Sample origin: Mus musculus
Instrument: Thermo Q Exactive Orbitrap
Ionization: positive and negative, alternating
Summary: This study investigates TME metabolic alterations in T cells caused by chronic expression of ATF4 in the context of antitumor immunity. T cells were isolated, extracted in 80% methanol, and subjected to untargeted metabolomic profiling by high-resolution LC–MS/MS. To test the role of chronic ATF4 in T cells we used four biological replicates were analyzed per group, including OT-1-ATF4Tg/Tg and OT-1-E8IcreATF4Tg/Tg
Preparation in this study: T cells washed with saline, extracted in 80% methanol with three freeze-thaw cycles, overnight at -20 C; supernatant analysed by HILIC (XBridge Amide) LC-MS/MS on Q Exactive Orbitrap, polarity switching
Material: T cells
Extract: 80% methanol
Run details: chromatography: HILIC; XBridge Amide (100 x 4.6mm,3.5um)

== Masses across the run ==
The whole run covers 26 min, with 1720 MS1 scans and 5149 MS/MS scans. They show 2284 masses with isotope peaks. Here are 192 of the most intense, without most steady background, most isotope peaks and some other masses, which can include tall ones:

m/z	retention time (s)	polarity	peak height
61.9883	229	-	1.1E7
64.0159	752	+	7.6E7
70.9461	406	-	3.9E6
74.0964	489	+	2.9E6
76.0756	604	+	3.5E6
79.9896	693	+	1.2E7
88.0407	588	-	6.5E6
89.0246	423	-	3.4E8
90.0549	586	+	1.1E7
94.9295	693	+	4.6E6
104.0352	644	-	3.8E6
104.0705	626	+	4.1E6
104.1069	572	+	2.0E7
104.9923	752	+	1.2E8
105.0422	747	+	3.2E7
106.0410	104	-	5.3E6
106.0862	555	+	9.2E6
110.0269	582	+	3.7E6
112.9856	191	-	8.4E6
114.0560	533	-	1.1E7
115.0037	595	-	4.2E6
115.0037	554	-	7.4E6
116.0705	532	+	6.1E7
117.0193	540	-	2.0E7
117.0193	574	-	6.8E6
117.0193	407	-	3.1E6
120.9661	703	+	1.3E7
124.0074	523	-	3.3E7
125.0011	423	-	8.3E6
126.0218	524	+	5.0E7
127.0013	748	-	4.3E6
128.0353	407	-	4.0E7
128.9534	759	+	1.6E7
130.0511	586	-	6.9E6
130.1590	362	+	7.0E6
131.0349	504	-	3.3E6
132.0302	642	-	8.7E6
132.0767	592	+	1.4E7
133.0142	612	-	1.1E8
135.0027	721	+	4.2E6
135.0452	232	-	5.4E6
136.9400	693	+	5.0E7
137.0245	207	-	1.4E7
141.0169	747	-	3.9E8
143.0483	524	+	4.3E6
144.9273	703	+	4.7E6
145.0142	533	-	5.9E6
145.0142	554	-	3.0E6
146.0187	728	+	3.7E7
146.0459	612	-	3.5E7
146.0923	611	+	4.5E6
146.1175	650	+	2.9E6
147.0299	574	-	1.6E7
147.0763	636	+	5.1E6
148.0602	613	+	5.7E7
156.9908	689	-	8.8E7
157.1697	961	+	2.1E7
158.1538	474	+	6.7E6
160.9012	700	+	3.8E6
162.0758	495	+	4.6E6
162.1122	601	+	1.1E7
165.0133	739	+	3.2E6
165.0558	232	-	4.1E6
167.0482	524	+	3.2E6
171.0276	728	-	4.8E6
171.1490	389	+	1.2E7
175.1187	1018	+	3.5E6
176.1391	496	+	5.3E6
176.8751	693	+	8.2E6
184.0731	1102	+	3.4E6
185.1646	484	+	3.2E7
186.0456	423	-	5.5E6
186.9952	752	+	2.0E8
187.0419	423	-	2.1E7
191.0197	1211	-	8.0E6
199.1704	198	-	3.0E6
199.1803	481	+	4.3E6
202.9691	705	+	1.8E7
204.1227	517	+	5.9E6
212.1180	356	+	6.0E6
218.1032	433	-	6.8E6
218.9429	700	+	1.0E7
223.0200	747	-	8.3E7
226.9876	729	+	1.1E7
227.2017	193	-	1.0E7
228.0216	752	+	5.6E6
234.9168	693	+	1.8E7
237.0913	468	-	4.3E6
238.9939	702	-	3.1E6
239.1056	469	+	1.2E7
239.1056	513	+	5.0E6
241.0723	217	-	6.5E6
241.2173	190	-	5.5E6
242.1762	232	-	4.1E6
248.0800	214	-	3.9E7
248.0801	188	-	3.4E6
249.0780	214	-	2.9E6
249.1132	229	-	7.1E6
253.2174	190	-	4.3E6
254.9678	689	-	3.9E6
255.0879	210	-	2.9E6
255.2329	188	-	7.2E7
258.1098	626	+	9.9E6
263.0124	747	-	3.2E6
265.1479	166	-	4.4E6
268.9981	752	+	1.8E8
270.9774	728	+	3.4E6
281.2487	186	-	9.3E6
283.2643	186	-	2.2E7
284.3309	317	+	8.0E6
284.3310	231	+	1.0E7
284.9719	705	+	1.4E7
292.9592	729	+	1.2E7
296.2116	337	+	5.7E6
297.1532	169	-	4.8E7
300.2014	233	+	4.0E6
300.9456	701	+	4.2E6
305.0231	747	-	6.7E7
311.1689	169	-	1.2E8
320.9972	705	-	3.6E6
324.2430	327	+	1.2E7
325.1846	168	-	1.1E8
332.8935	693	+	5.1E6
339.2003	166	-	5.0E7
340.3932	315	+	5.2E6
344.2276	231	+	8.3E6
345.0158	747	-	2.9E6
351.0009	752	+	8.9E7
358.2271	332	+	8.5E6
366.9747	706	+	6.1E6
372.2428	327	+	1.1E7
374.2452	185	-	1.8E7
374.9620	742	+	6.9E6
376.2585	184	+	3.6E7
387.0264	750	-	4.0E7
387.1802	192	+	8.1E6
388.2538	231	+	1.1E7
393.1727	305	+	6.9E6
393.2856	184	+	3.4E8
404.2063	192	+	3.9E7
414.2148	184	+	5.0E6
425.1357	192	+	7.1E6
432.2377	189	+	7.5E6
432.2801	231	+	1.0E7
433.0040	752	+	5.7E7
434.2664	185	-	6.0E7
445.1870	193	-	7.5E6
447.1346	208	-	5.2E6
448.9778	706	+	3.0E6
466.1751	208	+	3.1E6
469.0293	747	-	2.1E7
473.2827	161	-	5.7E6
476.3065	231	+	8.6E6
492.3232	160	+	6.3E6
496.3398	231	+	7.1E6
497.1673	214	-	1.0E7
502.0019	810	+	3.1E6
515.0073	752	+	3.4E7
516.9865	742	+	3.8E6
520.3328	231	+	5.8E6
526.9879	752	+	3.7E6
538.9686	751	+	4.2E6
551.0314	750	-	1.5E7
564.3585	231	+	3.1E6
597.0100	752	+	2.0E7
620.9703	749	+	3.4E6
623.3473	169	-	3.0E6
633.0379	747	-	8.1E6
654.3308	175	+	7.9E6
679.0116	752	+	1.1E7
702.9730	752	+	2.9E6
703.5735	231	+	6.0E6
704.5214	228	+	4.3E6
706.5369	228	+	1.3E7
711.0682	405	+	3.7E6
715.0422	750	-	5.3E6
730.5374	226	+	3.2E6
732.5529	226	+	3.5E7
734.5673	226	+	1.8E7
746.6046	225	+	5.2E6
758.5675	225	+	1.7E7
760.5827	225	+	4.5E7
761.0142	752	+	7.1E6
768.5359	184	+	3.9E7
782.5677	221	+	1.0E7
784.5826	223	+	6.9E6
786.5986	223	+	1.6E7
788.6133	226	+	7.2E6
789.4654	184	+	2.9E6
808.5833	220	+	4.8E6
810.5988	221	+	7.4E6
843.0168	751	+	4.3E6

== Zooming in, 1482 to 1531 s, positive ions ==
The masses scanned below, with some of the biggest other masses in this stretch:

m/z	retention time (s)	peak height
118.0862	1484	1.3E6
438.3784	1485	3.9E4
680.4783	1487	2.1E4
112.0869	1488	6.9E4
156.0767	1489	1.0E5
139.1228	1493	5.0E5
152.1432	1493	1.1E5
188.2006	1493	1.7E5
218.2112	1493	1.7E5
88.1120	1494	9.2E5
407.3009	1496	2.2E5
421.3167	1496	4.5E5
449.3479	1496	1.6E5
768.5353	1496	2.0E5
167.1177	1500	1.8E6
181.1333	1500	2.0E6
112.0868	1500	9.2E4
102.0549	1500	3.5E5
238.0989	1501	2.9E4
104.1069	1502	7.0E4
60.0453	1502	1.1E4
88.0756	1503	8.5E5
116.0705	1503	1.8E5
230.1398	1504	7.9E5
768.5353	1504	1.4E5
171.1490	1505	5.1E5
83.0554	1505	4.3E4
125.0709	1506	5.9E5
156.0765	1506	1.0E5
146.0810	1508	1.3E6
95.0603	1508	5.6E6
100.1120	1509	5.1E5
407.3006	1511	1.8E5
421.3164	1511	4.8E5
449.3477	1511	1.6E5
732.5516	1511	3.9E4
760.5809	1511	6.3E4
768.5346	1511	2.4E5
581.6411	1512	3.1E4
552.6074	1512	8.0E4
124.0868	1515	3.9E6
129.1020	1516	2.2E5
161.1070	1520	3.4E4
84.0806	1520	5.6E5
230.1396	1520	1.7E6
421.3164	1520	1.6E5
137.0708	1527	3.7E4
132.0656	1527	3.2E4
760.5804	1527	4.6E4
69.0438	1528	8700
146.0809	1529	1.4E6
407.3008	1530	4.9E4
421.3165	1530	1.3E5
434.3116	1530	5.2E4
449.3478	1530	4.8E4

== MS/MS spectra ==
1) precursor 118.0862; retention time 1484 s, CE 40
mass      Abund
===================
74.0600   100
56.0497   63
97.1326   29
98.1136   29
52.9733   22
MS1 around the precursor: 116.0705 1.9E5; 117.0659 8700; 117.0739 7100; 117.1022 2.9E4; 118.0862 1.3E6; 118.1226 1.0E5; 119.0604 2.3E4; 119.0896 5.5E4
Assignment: The ion is C5H12NO2+. (p = 0.99).
Peak assignments:
  m/z 74.0600 C3H8NO+ (loss of C2H4O)
  m/z 56.0497 C3H6N+ (loss of C2H6O2)

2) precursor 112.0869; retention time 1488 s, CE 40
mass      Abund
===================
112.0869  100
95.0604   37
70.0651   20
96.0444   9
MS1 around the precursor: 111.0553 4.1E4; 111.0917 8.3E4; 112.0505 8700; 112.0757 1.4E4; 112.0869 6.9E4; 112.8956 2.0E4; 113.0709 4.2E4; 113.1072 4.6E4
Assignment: The ion is C5H10N3+. (p = 1.00).
Peak assignments:
  m/z 112.0869 C5H10N3+ precursor
  m/z 95.0604 C5H7N2+ (loss of NH3)
  m/z 70.0651 C4H8N+ (loss of CH2N2)
Candidates for C5H9N3 [M+H]+, with the chance of each:
  2,5-dihydropyrrole-1-carboximidamide, N=C(N)N1CC=CC1: 14%
  6-methyl-4,5-dihydropyrimidin-2-amine, CC1=NC(N)=NCC1: 12%
  Histamine, NCCc1c[nH]cn1: 9%
  5-imino-3,4-dihydro-2H-pyridin-6-amine, N=C1CCCN=C1N: 4%
  none of these: 61%

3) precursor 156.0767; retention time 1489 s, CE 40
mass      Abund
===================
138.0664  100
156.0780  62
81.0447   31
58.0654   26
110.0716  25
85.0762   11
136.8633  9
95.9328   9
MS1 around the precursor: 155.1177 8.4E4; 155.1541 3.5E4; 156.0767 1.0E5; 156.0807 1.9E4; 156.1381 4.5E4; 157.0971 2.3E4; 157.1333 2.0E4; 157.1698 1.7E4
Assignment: Likely formula C6H9N3O2 ([M+H]+, ion C6H10N3O2+). (p = 0.91).
Peak assignments:
  m/z 156.0780 C6H10N3O2+ precursor
  m/z 138.0664 C6H8N3O+ (loss of H2O)
  m/z 110.0716 C5H8N3+ (loss of CH2O2)
  m/z 85.0762 C4H9N2+ (loss of C2HNO2)
  m/z 81.0447 C4H5N2+ (loss of C2H5NO2)
  m/z 58.0654 C3H8N+ (loss of C3H2N2O2)

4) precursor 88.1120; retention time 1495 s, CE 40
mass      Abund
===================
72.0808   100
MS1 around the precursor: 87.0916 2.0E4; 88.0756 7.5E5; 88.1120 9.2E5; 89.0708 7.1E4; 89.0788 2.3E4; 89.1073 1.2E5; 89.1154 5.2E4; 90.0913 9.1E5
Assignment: The ion is C5H14N+. (p = 1.00).
Peak assignments:
  m/z 72.0808 C4H10N+ (loss of CH4)
Candidates for C5H13N [M+H]+, with the chance of each:
  Isoamylamine, CC(C)CCN: 11%
  N,N-dimethylpropan-1-amine, CCCN(C)C: 9%
  N,N-Dimethylisopropylamine, CC(C)N(C)C: 8%
  2-Amino-3-methylbutane, CC(C)C(C)N: 3%
  none of these: 69%

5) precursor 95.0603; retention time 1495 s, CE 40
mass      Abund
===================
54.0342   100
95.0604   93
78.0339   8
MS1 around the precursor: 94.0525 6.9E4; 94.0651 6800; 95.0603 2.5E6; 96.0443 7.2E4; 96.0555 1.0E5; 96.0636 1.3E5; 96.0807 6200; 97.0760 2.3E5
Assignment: The ion is C5H7N2+. (p = 1.00).
Peak assignments:
  m/z 95.0604 C5H7N2+ precursor
  m/z 78.0339 C5H4N+ (loss of NH3)
  m/z 54.0342 C3H4N+ (loss of C2H3N)

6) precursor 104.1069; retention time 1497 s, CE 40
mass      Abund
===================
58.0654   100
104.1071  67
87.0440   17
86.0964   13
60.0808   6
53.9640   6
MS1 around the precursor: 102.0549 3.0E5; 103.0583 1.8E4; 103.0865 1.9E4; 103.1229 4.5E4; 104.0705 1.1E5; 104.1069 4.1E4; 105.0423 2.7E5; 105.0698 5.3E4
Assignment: The ion is C5H14NO+. (p = 1.00).
Peak assignments:
  m/z 104.1071 C5H14NO+ precursor
  m/z 86.0964 C5H12N+ (loss of H2O)
  m/z 60.0808 C3H10N+ (loss of C2H4O)
  m/z 58.0654 C3H8N+ (loss of C2H6O)

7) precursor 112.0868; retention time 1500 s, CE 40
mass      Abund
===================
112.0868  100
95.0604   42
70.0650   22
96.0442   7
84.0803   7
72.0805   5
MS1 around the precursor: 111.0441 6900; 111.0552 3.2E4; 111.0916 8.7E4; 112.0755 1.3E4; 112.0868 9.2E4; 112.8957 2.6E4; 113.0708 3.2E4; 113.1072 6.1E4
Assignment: Likely formula C5H9N3 ([M+H]+, ion C5H10N3+). (p = 0.88).
Peak assignments:
  m/z 112.0868 C5H10N3+ precursor
  m/z 95.0604 C5H7N2+ (loss of NH3)
  m/z 72.0805 C4H10N+ (loss of CN2)
  m/z 70.0650 C4H8N+ (loss of CH2N2)
Candidates for C5H9N3 [M+H]+, with the chance of each:
  Histamine, NCCc1c[nH]cn1: 28%
  2,5-dihydropyrrole-1-carboximidamide, N=C(N)N1CC=CC1: 13%
  none of these: 59%

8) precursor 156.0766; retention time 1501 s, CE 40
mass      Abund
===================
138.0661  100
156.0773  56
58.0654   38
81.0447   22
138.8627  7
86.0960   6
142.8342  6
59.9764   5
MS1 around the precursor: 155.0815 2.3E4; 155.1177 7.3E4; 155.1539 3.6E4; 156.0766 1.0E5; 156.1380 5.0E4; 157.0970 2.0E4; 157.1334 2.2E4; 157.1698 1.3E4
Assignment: Likely formula C6H9N3O2 ([M+H]+, ion C6H10N3O2+). (p = 0.90).
Peak assignments:
  m/z 156.0773 C6H10N3O2+ precursor
  m/z 138.0661 C6H8N3O+ (loss of H2O)
  m/z 81.0447 C4H5N2+ (loss of C2H5NO2)
  m/z 58.0654 C3H8N+ (loss of C3H2N2O2)

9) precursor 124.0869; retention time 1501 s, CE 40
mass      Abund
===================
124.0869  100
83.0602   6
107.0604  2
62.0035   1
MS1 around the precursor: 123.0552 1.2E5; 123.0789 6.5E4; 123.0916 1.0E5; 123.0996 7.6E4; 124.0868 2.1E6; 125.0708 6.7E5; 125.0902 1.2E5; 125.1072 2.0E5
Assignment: The ion is C6H10N3+. (p = 1.00).
Peak assignments:
  m/z 124.0869 C6H10N3+ precursor
  m/z 107.0604 C6H7N2+ (loss of NH3)
  m/z 83.0602 C4H7N2+ (loss of C2H3N)
  m/z 62.0035 C4N+

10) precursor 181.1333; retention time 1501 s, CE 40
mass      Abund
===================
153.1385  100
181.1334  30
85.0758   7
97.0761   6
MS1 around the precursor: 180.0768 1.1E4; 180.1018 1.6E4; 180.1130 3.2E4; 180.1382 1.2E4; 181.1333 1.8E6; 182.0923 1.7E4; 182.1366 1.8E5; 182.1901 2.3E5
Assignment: The ion is C10H17N2O+. (p = 0.99).
Peak assignments:
  m/z 181.1334 C10H17N2O+ precursor
  m/z 153.1385 C9H17N2+ (loss of CO)
  m/z 97.0761 C5H9N2+ (loss of C5H8O)
  m/z 85.0758 C4H9N2+ (loss of C6H8O)

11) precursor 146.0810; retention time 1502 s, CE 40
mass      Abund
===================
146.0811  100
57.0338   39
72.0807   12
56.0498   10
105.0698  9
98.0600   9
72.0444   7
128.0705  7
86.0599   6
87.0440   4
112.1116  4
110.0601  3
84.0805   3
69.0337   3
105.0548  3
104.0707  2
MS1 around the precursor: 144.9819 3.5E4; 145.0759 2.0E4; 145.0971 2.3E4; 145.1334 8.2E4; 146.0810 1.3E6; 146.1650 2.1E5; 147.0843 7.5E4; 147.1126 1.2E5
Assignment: Likely formula C6H11NO3 ([M+H]+, ion C6H12NO3+). (p = 0.85).
Peak assignments:
  m/z 146.0811 C6H12NO3+ precursor
  m/z 128.0705 C6H10NO2+ (loss of H2O)
  m/z 110.0601 C6H8NO+ (loss of 2 H2O)
  m/z 105.0548 C4H9O3+ (loss of C2H3N)
  m/z 104.0707 C4H10NO2+ (loss of C2H2O)
  m/z 98.0600 C5H8NO+ (loss of CH4O2)
  m/z 87.0440 C4H7O2+ (loss of C2H5NO)
  m/z 86.0599 C4H8NO+ (loss of C2H4O2)
  m/z 84.0805 C5H10N+ (loss of CH2O3)
  m/z 72.0807 C4H10N+ (loss of C2H2O3)
  m/z 72.0444 C3H6NO+ (loss of C3H6O2)
  m/z 69.0337 C4H5O+ (loss of C2H7NO2)
  m/z 57.0338 C3H5O+ (loss of C3H7NO2)
  m/z 56.0498 C3H6N+ (loss of C3H6O3)

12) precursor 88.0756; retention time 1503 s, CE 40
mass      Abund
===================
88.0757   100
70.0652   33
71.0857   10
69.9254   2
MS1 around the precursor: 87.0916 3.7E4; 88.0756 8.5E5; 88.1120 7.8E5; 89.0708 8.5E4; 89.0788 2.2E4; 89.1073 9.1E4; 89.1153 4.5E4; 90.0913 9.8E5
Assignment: The ion is C4H10NO+. Possibly formed in the source. (p = 1.00).
Peak assignments:
  m/z 88.0757 C4H10NO+ precursor
  m/z 70.0652 C4H8N+ (loss of H2O)

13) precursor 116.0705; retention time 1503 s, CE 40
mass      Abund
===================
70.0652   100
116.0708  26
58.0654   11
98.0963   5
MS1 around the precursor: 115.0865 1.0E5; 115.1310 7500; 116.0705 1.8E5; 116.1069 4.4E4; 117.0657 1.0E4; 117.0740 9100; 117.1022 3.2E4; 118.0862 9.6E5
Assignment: Best structure, with high confidence: Proline, O=C(O)C1CCCN1 (C5H9NO2, [M+H]+). (p = 0.91).
Peak assignments:
  m/z 116.0708 C5H10NO2+ precursor
  m/z 70.0652 C4H8N+ pyrrolinium (proline/pyrrolidine immonium)
  m/z 58.0654 C3H8N+ (loss of C2H2O2)
Candidates for C5H9NO2 [M+H]+, with the chance of each:
  Proline, O=C(O)C1CCCN1: 91%
  none of these: 9%

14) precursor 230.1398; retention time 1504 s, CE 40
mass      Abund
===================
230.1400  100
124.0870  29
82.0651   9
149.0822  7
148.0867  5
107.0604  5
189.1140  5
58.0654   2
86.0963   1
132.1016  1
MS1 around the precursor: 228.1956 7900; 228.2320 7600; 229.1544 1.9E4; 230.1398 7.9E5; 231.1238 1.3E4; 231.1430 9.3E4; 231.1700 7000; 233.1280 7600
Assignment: The ion is C12H16N5+. (p = 0.94). Class: Diazines.
Peak assignments:
  m/z 230.1400 C12H16N5+ precursor
  m/z 189.1140 C10H13N4+ (loss of C2H3N)
  m/z 149.0822 C7H9N4+ (loss of C5H7N)
  m/z 148.0867 C8H10N3+ (loss of C4H6N2)
  m/z 124.0870 C6H10N3+
  m/z 107.0604 C6H7N2+
  m/z 86.0963 C5H12N+
  m/z 82.0651 C5H8N+
  m/z 58.0654 C3H8N+

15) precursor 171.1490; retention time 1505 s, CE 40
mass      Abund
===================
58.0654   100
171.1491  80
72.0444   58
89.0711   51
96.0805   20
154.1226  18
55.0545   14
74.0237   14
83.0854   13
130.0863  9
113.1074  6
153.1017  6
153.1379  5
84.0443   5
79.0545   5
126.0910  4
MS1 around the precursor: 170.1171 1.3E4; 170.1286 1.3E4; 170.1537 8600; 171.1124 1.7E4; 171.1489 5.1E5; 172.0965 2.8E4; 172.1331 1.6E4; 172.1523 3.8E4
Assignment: Likely formula C9H18N2O ([M+H]+, ion C9H19N2O+). (p = 0.82).
Peak assignments:
  m/z 171.1491 C9H19N2O+ precursor
  m/z 154.1226 C9H16NO+ (loss of NH3)
  m/z 153.1379 C9H17N2+ (loss of H2O)
  m/z 126.0910 C7H12NO+ (loss of C2H7N)
  m/z 113.1074 C6H13N2+ (loss of C3H6O)
  m/z 96.0805 C6H10N+ (loss of C3H9NO)
  m/z 89.0711 C3H9N2O+ (loss of C6H10)
  m/z 84.0443 C4H6NO+ (loss of C5H13N)
  m/z 83.0854 C6H11+ (loss of C3H8N2O)
  m/z 79.0545 C6H7+
  m/z 72.0444 C3H6NO+ (loss of C6H13N)
  m/z 58.0654 C3H8N+
  m/z 55.0545 C4H7+
Candidates for C9H18N2O [M+H]+, with the chance of each:
  CC1(C)CC(=NO)CC(C)(C)N1: 10%
  none of these: 90%

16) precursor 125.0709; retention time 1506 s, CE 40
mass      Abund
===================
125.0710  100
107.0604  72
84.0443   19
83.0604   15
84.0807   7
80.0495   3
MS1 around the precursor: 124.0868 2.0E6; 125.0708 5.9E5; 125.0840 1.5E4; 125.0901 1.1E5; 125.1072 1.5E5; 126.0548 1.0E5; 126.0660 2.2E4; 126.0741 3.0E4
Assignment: The ion is C6H9N2O+. (p = 0.99).
Peak assignments:
  m/z 125.0710 C6H9N2O+ precursor
  m/z 107.0604 C6H7N2+ (loss of H2O)
  m/z 84.0443 C4H6NO+ (loss of C2H3N)
  m/z 83.0604 C4H7N2+ (loss of C2H2O)
  m/z 80.0495 C5H6N+ (loss of CH3NO)

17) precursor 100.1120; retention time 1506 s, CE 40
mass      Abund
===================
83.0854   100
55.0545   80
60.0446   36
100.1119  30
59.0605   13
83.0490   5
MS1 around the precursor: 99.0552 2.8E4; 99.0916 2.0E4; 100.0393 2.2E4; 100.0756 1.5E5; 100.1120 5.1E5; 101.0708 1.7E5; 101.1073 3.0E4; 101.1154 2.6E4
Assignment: The ion is C6H14N+. (p = 1.00).
Peak assignments:
  m/z 100.1119 C6H14N+ precursor
  m/z 83.0854 C6H11+ (loss of NH3)
  m/z 55.0545 C4H7+ (loss of C2H7N)

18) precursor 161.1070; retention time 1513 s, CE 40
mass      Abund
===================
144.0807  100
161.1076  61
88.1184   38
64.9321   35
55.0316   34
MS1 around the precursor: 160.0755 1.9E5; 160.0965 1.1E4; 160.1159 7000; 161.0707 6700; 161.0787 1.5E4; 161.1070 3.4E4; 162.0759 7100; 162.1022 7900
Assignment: Likely formula C10H12N2 ([M+H]+, ion C10H13N2+).

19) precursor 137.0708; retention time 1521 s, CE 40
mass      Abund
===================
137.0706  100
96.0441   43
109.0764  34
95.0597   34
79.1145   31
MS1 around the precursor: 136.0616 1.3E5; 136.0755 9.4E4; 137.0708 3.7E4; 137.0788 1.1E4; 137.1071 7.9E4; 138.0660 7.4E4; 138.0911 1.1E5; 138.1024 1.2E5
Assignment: The ion is C7H9N2O+. (p = 1.00).
Peak assignments:
  m/z 137.0706 C7H9N2O+ precursor
  m/z 109.0764 C6H9N2+ (loss of CO)
  m/z 96.0441 C5H6NO+ (loss of C2H3N)
  m/z 95.0597 C5H7N2+ (loss of C2H2O)

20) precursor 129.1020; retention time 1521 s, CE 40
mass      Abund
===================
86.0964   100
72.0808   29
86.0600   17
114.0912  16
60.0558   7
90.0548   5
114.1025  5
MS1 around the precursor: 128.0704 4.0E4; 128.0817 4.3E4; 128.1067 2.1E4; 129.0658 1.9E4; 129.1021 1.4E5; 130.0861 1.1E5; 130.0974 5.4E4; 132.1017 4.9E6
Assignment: The ion is C6H13N2O+. (p = 0.99).
Peak assignments:
  m/z 86.0964 C5H12N+ (loss of HNCO)
  m/z 86.0600 C4H8NO+ (loss of C2H5N)
  m/z 72.0808 C4H10N+ (loss of C2H3NO)

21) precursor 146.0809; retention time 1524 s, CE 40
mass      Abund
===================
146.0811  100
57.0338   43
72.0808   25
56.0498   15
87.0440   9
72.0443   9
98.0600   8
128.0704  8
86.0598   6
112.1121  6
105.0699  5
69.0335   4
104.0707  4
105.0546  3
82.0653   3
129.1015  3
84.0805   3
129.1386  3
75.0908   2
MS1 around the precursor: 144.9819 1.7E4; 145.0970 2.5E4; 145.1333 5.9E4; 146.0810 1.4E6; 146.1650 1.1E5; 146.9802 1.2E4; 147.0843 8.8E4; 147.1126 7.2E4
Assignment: Likely formula C6H11NO3 ([M+H]+, ion C6H12NO3+). (p = 0.85).
Peak assignments:
  m/z 146.0811 C6H12NO3+ precursor
  m/z 128.0704 C6H10NO2+ (loss of H2O)
  m/z 105.0546 C4H9O3+ (loss of C2H3N)
  m/z 104.0707 C4H10NO2+ (loss of C2H2O)
  m/z 98.0600 C5H8NO+ (loss of CH4O2)
  m/z 87.0440 C4H7O2+ (loss of C2H5NO)
  m/z 86.0598 C4H8NO+ (loss of C2H4O2)
  m/z 84.0805 C5H10N+ (loss of CH2O3)
  m/z 82.0653 C5H8N+ (loss of CH2O2 + H2O)
  m/z 72.0808 C4H10N+ (loss of C2H2O3)
  m/z 72.0443 C3H6NO+ (loss of C3H6O2)
  m/z 69.0335 C4H5O+ (loss of C2H7NO2)
  m/z 57.0338 C3H5O+ (loss of C3H7NO2)
  m/z 56.0498 C3H6N+ (loss of C3H6O3)

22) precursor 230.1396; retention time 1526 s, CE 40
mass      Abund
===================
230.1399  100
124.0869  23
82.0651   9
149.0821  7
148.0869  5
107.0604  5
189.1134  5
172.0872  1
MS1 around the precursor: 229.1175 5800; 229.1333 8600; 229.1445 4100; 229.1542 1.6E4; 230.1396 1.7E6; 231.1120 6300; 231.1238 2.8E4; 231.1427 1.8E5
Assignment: The ion is C12H16N5+. (p = 0.94). Class: Diazines.
Peak assignments:
  m/z 230.1399 C12H16N5+ precursor
  m/z 189.1134 C10H13N4+ (loss of C2H3N)
  m/z 172.0872 C10H10N3+ (loss of C2H6N2)
  m/z 149.0821 C7H9N4+ (loss of C5H7N)
  m/z 148.0869 C8H10N3+ (loss of C4H6N2)
  m/z 124.0869 C6H10N3+
  m/z 107.0604 C6H7N2+
  m/z 82.0651 C5H8N+

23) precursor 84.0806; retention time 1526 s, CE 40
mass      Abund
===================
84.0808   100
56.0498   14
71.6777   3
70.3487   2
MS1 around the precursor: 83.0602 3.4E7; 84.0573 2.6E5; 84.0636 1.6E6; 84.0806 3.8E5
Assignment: Likely formula C5H9N ([M+H]+, ion C5H10N+). A better scan would help confirm this. (p = 0.73) The spectrum may be mixed.
Peak assignments:
  m/z 84.0808 C5H10N+ precursor
  m/z 56.0498 C3H6N+ (loss of C2H4)
Candidates for C5H9N [M+H]+, with the chance of each:
  Pentanenitrile, CCCCC#N: 34%
  2-methyl-1-azabicyclo[1.1.1]pentane, CC1C2CN1C2: 8%
  2-Methylbutyronitrile, CCC(C)C#N: 5%
  none of these: 53%

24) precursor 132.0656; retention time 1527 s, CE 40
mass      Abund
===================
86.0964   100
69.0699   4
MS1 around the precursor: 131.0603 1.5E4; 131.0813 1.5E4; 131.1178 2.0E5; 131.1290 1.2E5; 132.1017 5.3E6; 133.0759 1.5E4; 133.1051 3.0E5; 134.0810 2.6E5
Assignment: Best ion formula, uncertain: C5H10NO3+. Much of the strong signal is not assigned to this ion. The spectrum may be mixed.

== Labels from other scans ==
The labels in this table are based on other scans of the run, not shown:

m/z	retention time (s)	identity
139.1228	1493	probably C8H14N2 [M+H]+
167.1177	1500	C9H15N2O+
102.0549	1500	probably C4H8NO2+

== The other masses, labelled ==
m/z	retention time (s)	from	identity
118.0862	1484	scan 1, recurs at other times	C5H12NO2+ (perhaps background, or a peak's tail)
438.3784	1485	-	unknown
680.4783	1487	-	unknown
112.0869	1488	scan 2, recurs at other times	C5H10N3+ (perhaps background, or a peak's tail)
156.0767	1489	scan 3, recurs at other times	probably C6H9N3O2 [M+H]+ (perhaps background, or a peak's tail)
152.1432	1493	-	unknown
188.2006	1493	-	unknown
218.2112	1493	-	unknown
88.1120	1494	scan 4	C5H14N+
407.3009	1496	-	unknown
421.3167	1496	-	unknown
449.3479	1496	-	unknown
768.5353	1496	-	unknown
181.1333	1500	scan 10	C10H17N2O+
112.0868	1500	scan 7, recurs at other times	probably C5H9N3 [M+H]+ (perhaps background, or a peak's tail)
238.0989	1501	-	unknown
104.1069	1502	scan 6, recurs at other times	C5H14NO+ (perhaps background, or a peak's tail)
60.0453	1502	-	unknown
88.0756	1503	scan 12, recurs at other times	C4H10NO+ (perhaps background, or a peak's tail)
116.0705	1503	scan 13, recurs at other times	Proline, C5H9NO2 [M+H]+ (perhaps background, or a peak's tail)
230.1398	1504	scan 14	C12H16N5+
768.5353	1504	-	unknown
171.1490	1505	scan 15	probably C9H18N2O [M+H]+
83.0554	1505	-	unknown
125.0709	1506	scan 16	C6H9N2O+
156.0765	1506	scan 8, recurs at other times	probably C6H9N3O2 [M+H]+ (perhaps background, or a peak's tail)
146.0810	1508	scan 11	probably C6H11NO3 [M+H]+
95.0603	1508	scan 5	C5H7N2+
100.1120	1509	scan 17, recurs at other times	C6H14N+ (perhaps background, or a peak's tail)
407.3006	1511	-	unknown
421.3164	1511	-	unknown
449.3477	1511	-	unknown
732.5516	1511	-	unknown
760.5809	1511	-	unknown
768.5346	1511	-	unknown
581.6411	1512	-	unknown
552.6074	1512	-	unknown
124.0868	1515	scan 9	C6H10N3+
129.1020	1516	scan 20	C6H13N2O+
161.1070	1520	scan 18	probably C10H12N2 [M+H]+
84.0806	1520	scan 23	probably C5H9N [M+H]+ (the spectrum may be mixed)
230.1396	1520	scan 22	C12H16N5+
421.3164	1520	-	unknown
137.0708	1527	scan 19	C7H9N2O+
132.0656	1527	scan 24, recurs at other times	tentatively C5H10NO3+ (the spectrum may be mixed) (perhaps background, or a peak's tail)
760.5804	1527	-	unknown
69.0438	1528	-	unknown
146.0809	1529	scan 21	probably C6H11NO3 [M+H]+
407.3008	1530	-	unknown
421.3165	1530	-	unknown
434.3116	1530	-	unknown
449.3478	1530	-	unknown